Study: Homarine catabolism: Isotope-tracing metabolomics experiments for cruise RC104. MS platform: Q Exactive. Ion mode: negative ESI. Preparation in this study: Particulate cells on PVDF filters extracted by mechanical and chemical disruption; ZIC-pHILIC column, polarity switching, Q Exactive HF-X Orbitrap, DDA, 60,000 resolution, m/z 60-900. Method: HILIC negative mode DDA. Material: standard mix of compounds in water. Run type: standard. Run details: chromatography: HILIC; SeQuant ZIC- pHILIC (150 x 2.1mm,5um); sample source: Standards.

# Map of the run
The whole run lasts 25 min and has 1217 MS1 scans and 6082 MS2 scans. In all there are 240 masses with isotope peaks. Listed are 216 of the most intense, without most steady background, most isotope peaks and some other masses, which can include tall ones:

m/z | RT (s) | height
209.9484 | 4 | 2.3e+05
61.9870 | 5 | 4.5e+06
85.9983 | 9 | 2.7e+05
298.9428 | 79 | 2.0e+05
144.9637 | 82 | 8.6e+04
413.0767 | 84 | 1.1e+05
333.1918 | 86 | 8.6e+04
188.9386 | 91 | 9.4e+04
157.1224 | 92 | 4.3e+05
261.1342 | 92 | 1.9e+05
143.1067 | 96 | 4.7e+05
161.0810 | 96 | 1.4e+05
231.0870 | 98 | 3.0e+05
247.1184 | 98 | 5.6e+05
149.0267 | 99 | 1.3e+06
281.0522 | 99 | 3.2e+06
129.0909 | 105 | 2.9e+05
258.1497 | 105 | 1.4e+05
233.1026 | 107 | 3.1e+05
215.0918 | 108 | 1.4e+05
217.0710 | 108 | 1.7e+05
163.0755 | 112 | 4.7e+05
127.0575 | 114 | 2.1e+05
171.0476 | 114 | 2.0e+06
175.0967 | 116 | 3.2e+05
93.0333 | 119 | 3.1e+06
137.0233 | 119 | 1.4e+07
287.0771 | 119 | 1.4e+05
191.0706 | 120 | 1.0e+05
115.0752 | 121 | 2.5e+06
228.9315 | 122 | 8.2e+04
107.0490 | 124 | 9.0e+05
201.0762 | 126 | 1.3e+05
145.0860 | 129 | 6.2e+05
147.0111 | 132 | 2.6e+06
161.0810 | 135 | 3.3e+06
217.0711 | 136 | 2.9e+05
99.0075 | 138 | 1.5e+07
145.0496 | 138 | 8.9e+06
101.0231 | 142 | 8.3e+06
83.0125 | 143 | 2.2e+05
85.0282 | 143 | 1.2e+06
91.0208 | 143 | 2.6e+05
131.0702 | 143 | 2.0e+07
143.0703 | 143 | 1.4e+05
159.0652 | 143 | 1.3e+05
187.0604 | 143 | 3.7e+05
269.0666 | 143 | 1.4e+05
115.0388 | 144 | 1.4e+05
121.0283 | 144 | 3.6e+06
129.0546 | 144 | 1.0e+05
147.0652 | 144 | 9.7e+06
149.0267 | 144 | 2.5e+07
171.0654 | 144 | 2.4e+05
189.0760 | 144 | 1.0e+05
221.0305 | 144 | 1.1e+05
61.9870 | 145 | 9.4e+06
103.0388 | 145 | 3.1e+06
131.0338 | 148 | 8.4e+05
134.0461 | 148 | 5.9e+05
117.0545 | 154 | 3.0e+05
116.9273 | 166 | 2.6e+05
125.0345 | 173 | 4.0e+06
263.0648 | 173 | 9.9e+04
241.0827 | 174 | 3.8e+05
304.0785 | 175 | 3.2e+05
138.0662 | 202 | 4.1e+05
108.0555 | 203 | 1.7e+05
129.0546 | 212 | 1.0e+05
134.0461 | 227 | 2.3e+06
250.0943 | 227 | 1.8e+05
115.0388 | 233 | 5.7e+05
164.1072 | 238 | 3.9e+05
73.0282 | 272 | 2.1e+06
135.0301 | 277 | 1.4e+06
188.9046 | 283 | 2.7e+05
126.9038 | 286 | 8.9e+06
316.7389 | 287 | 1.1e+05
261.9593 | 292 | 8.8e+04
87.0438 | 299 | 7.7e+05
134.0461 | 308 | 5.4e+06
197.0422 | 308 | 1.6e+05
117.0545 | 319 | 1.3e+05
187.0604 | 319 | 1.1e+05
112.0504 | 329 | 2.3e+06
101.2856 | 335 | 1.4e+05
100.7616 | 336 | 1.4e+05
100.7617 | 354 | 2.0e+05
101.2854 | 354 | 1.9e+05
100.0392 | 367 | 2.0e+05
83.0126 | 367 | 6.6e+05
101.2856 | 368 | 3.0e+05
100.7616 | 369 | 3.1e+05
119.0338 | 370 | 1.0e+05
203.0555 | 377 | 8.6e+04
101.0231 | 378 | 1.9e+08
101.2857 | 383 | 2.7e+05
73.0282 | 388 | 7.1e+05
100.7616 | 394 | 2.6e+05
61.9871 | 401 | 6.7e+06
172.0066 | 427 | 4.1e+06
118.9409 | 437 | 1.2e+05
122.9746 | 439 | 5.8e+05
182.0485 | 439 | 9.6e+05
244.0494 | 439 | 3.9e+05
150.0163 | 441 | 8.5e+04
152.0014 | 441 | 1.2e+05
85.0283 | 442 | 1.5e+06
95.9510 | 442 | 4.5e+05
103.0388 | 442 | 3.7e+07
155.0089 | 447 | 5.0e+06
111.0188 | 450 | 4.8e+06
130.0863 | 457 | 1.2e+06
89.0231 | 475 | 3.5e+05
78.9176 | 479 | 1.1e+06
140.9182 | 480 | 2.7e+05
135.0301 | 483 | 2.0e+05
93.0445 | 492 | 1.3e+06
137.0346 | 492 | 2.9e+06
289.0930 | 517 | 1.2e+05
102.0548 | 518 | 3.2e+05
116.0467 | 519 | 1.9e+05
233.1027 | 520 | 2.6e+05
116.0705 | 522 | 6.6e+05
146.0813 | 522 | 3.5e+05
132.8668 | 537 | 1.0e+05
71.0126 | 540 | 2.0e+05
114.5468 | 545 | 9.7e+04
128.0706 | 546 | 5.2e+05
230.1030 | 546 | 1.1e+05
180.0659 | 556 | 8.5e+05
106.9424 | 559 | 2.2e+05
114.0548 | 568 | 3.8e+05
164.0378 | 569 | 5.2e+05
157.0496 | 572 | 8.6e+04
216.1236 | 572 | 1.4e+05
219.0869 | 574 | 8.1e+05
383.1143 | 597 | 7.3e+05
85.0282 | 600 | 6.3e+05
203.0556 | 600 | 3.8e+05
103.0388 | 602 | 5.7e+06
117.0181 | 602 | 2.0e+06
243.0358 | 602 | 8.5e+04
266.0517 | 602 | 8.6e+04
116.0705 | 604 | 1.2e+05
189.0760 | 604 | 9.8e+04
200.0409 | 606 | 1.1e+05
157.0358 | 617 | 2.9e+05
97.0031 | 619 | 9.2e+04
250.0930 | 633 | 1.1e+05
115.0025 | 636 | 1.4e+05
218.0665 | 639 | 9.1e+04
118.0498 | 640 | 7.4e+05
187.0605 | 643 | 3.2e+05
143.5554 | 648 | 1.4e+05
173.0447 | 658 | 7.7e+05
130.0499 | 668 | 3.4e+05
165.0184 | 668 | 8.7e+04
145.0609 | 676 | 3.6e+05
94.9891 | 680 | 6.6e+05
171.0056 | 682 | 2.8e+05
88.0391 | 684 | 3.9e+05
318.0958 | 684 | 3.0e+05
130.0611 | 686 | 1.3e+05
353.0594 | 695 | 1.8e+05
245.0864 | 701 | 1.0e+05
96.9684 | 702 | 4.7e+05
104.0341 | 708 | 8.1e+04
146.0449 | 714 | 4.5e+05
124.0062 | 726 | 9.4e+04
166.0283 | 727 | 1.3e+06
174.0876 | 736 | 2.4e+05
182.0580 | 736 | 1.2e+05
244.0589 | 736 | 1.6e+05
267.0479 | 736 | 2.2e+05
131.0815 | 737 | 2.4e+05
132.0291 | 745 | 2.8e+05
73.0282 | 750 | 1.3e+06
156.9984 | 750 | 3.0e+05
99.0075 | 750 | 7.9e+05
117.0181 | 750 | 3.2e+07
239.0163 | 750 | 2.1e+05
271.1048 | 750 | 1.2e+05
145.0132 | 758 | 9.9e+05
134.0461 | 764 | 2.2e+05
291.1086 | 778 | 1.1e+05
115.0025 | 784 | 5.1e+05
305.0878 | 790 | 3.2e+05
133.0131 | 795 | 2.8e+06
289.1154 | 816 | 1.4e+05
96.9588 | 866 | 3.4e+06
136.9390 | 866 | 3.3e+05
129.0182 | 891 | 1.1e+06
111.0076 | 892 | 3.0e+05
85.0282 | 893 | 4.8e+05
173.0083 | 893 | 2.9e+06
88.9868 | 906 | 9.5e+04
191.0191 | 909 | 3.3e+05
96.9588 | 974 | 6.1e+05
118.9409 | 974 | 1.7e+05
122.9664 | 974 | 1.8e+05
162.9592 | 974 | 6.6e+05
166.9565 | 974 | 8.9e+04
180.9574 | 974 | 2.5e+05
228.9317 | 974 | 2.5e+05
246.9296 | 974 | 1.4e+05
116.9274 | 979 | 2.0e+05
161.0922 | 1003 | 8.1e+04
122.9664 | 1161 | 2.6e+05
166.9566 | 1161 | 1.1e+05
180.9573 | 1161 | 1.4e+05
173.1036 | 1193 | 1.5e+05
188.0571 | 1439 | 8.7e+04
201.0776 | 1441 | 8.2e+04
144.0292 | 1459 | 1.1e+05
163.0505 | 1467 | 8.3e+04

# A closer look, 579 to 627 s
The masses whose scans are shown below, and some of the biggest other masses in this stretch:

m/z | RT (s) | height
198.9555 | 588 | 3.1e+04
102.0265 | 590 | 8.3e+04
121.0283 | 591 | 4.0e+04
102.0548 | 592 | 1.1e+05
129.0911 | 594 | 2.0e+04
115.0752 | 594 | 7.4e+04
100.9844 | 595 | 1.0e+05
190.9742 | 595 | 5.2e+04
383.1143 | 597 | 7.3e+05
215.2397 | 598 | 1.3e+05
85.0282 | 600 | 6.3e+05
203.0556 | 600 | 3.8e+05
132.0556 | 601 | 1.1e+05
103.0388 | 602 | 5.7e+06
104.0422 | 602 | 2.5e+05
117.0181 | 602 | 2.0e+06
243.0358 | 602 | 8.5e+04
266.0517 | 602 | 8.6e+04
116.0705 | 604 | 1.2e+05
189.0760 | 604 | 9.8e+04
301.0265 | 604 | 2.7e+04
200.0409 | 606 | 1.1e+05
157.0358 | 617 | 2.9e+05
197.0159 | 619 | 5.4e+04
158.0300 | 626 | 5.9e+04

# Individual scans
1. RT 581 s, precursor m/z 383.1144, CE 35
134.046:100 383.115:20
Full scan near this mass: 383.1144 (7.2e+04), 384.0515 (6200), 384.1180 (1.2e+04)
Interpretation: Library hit: S-adenosylhomocysteine; C14H20N6O5S; [M-H]-; Nc1ncnc2c1ncn2C1OC(CSCCC(N)C(=O)O)C(O)C1O.
Fragment ions:
m/z 134.046 C5H4N5- deprotonated adenine
m/z 383.115 precursor

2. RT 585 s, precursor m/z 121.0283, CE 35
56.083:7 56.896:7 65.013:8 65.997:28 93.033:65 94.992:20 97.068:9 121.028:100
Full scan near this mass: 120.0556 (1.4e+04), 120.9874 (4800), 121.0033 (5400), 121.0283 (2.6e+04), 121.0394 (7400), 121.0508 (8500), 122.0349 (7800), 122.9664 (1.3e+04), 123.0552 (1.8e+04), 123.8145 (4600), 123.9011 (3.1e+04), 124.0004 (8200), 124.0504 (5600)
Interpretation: Best ion formula, uncertain: C7H5O2-. A better scan would help confirm this.

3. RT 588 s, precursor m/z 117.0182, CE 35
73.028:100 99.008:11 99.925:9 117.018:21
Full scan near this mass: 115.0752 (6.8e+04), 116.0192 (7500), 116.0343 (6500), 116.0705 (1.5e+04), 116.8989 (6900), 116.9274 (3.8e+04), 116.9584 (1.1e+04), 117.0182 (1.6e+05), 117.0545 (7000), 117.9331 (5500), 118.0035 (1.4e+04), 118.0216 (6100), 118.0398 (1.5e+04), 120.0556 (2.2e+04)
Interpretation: C4H5O4-; most likely C4H6O4 as [M-H]-. No structure assigned. (p = 0.97).
Possible structures for C4H6O4 [M-H]- (probability):
Succinic acid, O=C(O)CCC(=O)O (0.37)
none of these (0.63)
Fragment ions:
m/z 73.028 C3H5O2-
m/z 99.008 C4H3O3-
m/z 117.018 precursor

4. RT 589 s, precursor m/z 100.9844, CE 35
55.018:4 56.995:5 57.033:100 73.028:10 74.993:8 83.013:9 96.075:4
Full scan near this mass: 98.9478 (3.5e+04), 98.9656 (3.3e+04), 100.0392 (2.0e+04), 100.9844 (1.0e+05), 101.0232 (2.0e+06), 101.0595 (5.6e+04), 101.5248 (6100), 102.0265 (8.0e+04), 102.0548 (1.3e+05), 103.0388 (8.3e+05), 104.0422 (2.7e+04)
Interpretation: Unknown. The spectrum may be mixed.

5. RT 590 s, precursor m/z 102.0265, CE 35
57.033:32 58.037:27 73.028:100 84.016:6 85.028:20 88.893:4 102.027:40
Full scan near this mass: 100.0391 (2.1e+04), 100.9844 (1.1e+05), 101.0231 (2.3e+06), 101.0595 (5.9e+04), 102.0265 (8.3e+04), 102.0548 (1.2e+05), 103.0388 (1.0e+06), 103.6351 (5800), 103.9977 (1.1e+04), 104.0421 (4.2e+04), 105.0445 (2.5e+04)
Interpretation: No confident match or formula. The spectrum may be mixed.

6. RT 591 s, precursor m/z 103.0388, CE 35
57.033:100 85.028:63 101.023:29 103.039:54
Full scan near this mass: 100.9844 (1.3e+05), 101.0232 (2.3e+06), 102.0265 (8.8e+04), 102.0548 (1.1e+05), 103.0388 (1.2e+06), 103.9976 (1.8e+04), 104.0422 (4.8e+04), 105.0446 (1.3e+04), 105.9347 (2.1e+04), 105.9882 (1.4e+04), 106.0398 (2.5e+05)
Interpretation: Composition C4H7O3-; not identified further. (p = 0.92).
Fragment ions:
m/z 57.033 C3H5O-
m/z 85.028 C4H5O2-
m/z 103.039 precursor

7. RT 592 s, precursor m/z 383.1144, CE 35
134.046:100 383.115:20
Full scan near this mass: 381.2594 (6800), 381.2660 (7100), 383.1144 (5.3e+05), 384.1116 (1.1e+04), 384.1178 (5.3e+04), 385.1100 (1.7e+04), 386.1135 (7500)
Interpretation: [M-H]- of S-adenosylhomocysteine (C14H20N6O5S); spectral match. Nc1ncnc2c1ncn2C1OC(CSCCC(N)C(=O)O)C(O)C1O.
Fragment ions:
m/z 134.046 C5H4N5- deprotonated adenine
m/z 383.115 precursor

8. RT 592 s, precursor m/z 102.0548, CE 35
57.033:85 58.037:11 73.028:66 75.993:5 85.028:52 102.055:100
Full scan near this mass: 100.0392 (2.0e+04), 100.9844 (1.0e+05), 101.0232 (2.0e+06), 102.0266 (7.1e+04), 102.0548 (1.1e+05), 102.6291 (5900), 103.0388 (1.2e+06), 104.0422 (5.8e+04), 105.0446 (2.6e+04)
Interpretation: C4H8NO2-; most likely C4H9NO2 as [M-H]-. No structure assigned. (p = 0.86).
Possible structures for C4H9NO2 [M-H]- (probability):
3-aminoisobutanoic acid, CC(CN)C(=O)O (0.14)
none of these (0.86)
Fragment ions:
m/z 57.033 C3H5O-
m/z 73.028 C3H5O2-
m/z 85.028 C4H5O2-
m/z 102.055 precursor

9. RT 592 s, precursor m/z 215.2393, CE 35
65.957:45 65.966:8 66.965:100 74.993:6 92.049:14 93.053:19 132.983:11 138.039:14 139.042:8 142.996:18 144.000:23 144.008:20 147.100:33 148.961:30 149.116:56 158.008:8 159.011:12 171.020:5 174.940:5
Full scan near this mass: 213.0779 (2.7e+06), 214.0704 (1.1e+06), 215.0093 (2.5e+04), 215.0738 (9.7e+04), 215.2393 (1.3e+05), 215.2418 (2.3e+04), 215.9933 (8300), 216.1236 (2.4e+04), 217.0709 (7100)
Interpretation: Unassigned. The spectrum may be mixed.

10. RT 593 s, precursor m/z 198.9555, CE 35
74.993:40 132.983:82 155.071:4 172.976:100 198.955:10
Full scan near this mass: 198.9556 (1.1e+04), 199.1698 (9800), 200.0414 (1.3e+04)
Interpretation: Reads as inorganic or metal-containing ion. (p = 0.80)

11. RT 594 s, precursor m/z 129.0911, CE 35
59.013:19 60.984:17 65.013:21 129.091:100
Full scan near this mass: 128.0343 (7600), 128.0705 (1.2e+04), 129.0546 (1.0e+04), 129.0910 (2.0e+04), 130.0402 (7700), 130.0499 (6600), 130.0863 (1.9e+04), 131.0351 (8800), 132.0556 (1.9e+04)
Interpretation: Best ion formula, uncertain: C7H13O2-.

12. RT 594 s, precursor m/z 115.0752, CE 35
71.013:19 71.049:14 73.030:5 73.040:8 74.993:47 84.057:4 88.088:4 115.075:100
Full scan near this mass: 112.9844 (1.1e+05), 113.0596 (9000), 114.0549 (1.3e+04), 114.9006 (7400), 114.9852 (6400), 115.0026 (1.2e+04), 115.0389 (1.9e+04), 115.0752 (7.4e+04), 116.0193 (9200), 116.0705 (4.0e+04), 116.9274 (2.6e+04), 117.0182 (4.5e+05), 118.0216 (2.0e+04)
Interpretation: Low-mass fragments fit 73.040 C2H5N2O-, 73.030 C3H5O2-, 71.013 C3H3O2-.

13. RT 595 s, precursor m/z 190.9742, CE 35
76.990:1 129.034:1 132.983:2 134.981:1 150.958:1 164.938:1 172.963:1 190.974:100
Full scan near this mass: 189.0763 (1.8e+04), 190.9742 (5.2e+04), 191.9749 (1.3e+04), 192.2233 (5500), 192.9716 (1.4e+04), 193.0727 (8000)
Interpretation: Reads as inorganic or metal-containing ion. (p = 0.80)

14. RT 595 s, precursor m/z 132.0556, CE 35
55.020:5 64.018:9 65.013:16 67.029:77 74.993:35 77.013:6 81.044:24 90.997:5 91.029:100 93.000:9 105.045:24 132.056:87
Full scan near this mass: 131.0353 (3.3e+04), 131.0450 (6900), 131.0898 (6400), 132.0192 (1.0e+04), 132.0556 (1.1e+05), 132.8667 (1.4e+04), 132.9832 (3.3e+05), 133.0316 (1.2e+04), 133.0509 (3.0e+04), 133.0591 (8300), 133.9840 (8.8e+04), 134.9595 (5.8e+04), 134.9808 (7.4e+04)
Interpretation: Mass differences fit HCN to 105.045.

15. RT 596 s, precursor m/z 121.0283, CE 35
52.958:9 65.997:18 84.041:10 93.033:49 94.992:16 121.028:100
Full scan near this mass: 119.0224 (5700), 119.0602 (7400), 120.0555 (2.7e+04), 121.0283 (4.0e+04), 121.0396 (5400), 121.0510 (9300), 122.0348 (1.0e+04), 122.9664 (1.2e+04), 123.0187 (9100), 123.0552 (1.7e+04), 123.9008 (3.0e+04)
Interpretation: Best ion formula, uncertain: C7H5O2-. A better scan would help confirm this.

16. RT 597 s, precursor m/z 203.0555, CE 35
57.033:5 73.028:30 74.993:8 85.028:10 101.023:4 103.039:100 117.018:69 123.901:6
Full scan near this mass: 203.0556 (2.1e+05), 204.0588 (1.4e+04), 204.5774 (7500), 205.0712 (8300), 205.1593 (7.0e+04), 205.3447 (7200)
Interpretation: C8H11O6-; most likely C8H12O6 as [M-H]-. No structure assigned. (p = 0.99).
Possible structures for C8H12O6 [M-H]- (probability):
4-(3-carboxypropoxy)-4-oxobutanoic acid, O=C(O)CCCOC(=O)CCC(=O)O (in silico) (0.12)
7,7-dihydroxy-1,6-dioxecane-2,5-dione, O=C1CCC(=O)OC(O)(O)CCCO1 (0.09)
4-(1-carboxypropoxy)-4-oxobutanoic acid, CCC(OC(=O)CCC(=O)O)C(=O)O (0.05)
none of these (0.74)
Fragment ions:
m/z 57.033 C3H5O-
m/z 73.028 C3H5O2-
m/z 85.028 C4H5O2-
m/z 101.023 C4H5O3-
m/z 103.039 C4H7O3-
m/z 117.018 C4H5O4-

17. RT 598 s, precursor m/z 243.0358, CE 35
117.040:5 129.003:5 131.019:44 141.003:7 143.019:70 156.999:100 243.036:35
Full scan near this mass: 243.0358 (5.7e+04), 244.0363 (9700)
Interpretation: Ranked ion formulas (unconfirmed): C7H7N4O6- 0.73. Top candidate: [M-H]- of C7H8N4O6.

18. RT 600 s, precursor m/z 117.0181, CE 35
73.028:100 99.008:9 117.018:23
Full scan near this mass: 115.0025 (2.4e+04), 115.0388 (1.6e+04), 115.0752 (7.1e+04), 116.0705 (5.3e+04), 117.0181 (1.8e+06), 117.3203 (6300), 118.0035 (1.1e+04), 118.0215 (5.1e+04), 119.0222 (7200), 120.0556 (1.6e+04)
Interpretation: Likely Succinic acid, O=C(O)CCC(=O)O (C4H6O4, [M-H]-). (p = 0.72).
Possible structures for C4H6O4 [M-H]- (probability):
Succinic acid, O=C(O)CCC(=O)O (0.72)
none of these (0.28)
Fragment ions:
m/z 73.028 C3H5O2-
m/z 99.008 C4H3O3-
m/z 117.018 precursor

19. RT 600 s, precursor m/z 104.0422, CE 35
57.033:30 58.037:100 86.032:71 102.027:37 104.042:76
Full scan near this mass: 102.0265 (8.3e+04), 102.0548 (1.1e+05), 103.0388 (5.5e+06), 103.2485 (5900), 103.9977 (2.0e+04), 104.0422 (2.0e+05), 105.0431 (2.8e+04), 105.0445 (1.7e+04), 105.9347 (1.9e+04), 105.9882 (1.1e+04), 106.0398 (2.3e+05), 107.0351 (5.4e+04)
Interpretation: Mass differences fit H2O to 86.032, CH2O2 to 58.037.

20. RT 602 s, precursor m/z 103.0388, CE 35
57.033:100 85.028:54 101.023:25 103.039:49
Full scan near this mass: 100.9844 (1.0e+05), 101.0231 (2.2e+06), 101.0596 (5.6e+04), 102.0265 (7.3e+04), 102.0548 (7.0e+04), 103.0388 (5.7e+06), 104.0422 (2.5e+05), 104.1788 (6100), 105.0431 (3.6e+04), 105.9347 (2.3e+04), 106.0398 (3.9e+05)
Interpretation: Composition C4H7O3-; not identified further. (p = 1.00).
Fragment ions:
m/z 57.033 C3H5O-
m/z 85.028 C4H5O2-
m/z 103.039 precursor

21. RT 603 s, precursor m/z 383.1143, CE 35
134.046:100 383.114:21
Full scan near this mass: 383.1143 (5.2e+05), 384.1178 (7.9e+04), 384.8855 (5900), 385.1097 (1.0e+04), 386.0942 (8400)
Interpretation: Putatively S-adenosylhomocysteine (C14H20N6O5S, [M-H]-): Nc1ncnc2c1ncn2C1OC(CSCCC(N)C(=O)O)C(O)C1O Isomers are not excluded.
Fragment ions:
m/z 134.046 C5H4N5- deprotonated adenine
m/z 383.114 precursor

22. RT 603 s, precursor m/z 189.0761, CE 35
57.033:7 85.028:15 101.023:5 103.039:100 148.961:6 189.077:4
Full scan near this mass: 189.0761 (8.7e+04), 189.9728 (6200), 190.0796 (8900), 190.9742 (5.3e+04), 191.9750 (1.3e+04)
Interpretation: C8H13O5-; most likely C8H14O5 as [M-H]-. No structure assigned. (p = 0.98).
Possible structures for C8H14O5 [M-H]- (probability):
4-(3-carboxypropoxy)butanoic acid, O=C(O)CCCOCCCC(=O)O (0.39)
none of these (0.61)
Fragment ions:
m/z 57.033 C3H5O-
m/z 85.028 C4H5O2-
m/z 101.023 C4H5O3-
m/z 103.039 C4H7O3-
m/z 189.077 precursor

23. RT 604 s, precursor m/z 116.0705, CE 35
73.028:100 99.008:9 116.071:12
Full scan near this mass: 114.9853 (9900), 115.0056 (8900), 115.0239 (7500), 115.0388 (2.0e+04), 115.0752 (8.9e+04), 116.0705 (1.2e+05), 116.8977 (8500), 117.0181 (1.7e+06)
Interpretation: C5H10NO2-; most likely C5H11NO2 as [M-H]-. No structure assigned. (p = 0.85).
Fragment ions:
m/z 73.028 C3H5O2-
m/z 116.071 precursor

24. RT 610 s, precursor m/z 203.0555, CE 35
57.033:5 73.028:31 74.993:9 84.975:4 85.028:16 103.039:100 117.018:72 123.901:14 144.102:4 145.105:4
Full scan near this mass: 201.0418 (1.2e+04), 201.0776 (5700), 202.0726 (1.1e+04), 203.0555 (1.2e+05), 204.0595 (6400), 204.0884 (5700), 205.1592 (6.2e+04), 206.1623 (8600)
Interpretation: Composition C8H11O6-; not identified further. (p = 1.00).
Fragment ions:
m/z 57.033 C3H5O-
m/z 73.028 C3H5O2-
m/z 85.028 C4H5O2-
m/z 103.039 C4H7O3-
m/z 117.018 C4H5O4-

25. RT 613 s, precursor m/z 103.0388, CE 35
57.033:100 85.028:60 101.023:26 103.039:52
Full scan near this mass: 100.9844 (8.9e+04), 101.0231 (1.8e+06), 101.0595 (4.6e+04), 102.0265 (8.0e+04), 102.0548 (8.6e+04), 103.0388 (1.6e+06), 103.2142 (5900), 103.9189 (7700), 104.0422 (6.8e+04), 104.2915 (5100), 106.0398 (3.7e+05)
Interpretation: Composition C4H7O3-; not identified further. (p = 0.92).
Fragment ions:
m/z 57.033 C3H5O-
m/z 85.028 C4H5O2-
m/z 103.039 precursor

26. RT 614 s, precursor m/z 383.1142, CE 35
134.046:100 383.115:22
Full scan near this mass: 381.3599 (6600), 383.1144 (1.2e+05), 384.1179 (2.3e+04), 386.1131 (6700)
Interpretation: Putatively S-adenosylhomocysteine (C14H20N6O5S, [M-H]-): Nc1ncnc2c1ncn2C1OC(CSCCC(N)C(=O)O)C(O)C1O.
Fragment ions:
m/z 134.046 C5H4N5- deprotonated adenine
m/z 383.115 precursor

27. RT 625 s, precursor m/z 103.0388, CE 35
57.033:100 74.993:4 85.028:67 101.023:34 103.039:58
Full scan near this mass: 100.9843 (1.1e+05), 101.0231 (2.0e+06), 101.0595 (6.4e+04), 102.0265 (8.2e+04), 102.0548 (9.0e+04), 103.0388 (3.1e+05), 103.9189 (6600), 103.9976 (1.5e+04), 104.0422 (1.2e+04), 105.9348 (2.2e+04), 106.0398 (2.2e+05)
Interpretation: Composition C4H7O3-; not identified further. (p = 0.92).
Fragment ions:
m/z 57.033 C3H5O-
m/z 85.028 C4H5O2-
m/z 103.039 precursor

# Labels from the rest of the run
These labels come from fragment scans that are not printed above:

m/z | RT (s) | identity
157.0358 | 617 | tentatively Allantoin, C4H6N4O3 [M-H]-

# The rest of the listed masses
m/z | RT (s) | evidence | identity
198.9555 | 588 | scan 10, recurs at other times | probably an inorganic or metal-containing ion (perhaps background, or a peak's tail)
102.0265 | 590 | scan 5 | no label
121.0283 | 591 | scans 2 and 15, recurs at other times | tentatively C7H5O2- (perhaps background, or a peak's tail)
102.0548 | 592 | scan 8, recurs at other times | probably C4H9NO2 [M-H]- (perhaps background, or a peak's tail)
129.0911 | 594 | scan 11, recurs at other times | tentatively C7H13O2- (perhaps background, or a peak's tail)
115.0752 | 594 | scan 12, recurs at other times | no label (perhaps background, or a peak's tail)
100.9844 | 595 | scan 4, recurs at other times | no label (perhaps background, or a peak's tail)
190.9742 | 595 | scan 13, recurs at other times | probably an inorganic or metal-containing ion (perhaps background, or a peak's tail)
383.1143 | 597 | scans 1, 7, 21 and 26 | putatively S-adenosylhomocysteine, C14H20N6O5S [M-H]-
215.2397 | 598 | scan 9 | no label
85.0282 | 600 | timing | probably an in-source fragment of the molecule that gives 203.0556 (C8H12O6)
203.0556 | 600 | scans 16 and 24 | probably C8H12O6 [M-H]-
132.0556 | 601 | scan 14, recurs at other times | no label (perhaps background, or a peak's tail)
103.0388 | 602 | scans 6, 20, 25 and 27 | C4H7O3-
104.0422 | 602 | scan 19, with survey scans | probably an isotope peak of 103.0388
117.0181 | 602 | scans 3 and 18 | likely Succinic acid, C4H6O4 [M-H]-
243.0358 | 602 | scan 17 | no label
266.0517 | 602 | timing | probably [M+NO3]- of the molecule that gives 203.0556 (C8H12O6)
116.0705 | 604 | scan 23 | probably C5H11NO2 [M-H]-
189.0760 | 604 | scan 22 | probably C8H14O5 [M-H]-
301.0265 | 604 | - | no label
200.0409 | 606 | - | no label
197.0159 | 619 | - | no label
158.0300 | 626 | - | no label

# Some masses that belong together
- At 600 s, 3 masses probably come from one molecule, C8H12O6: 203.0556 [M-H]-, 266.0517 [M+NO3]- and 85.0282 fragment.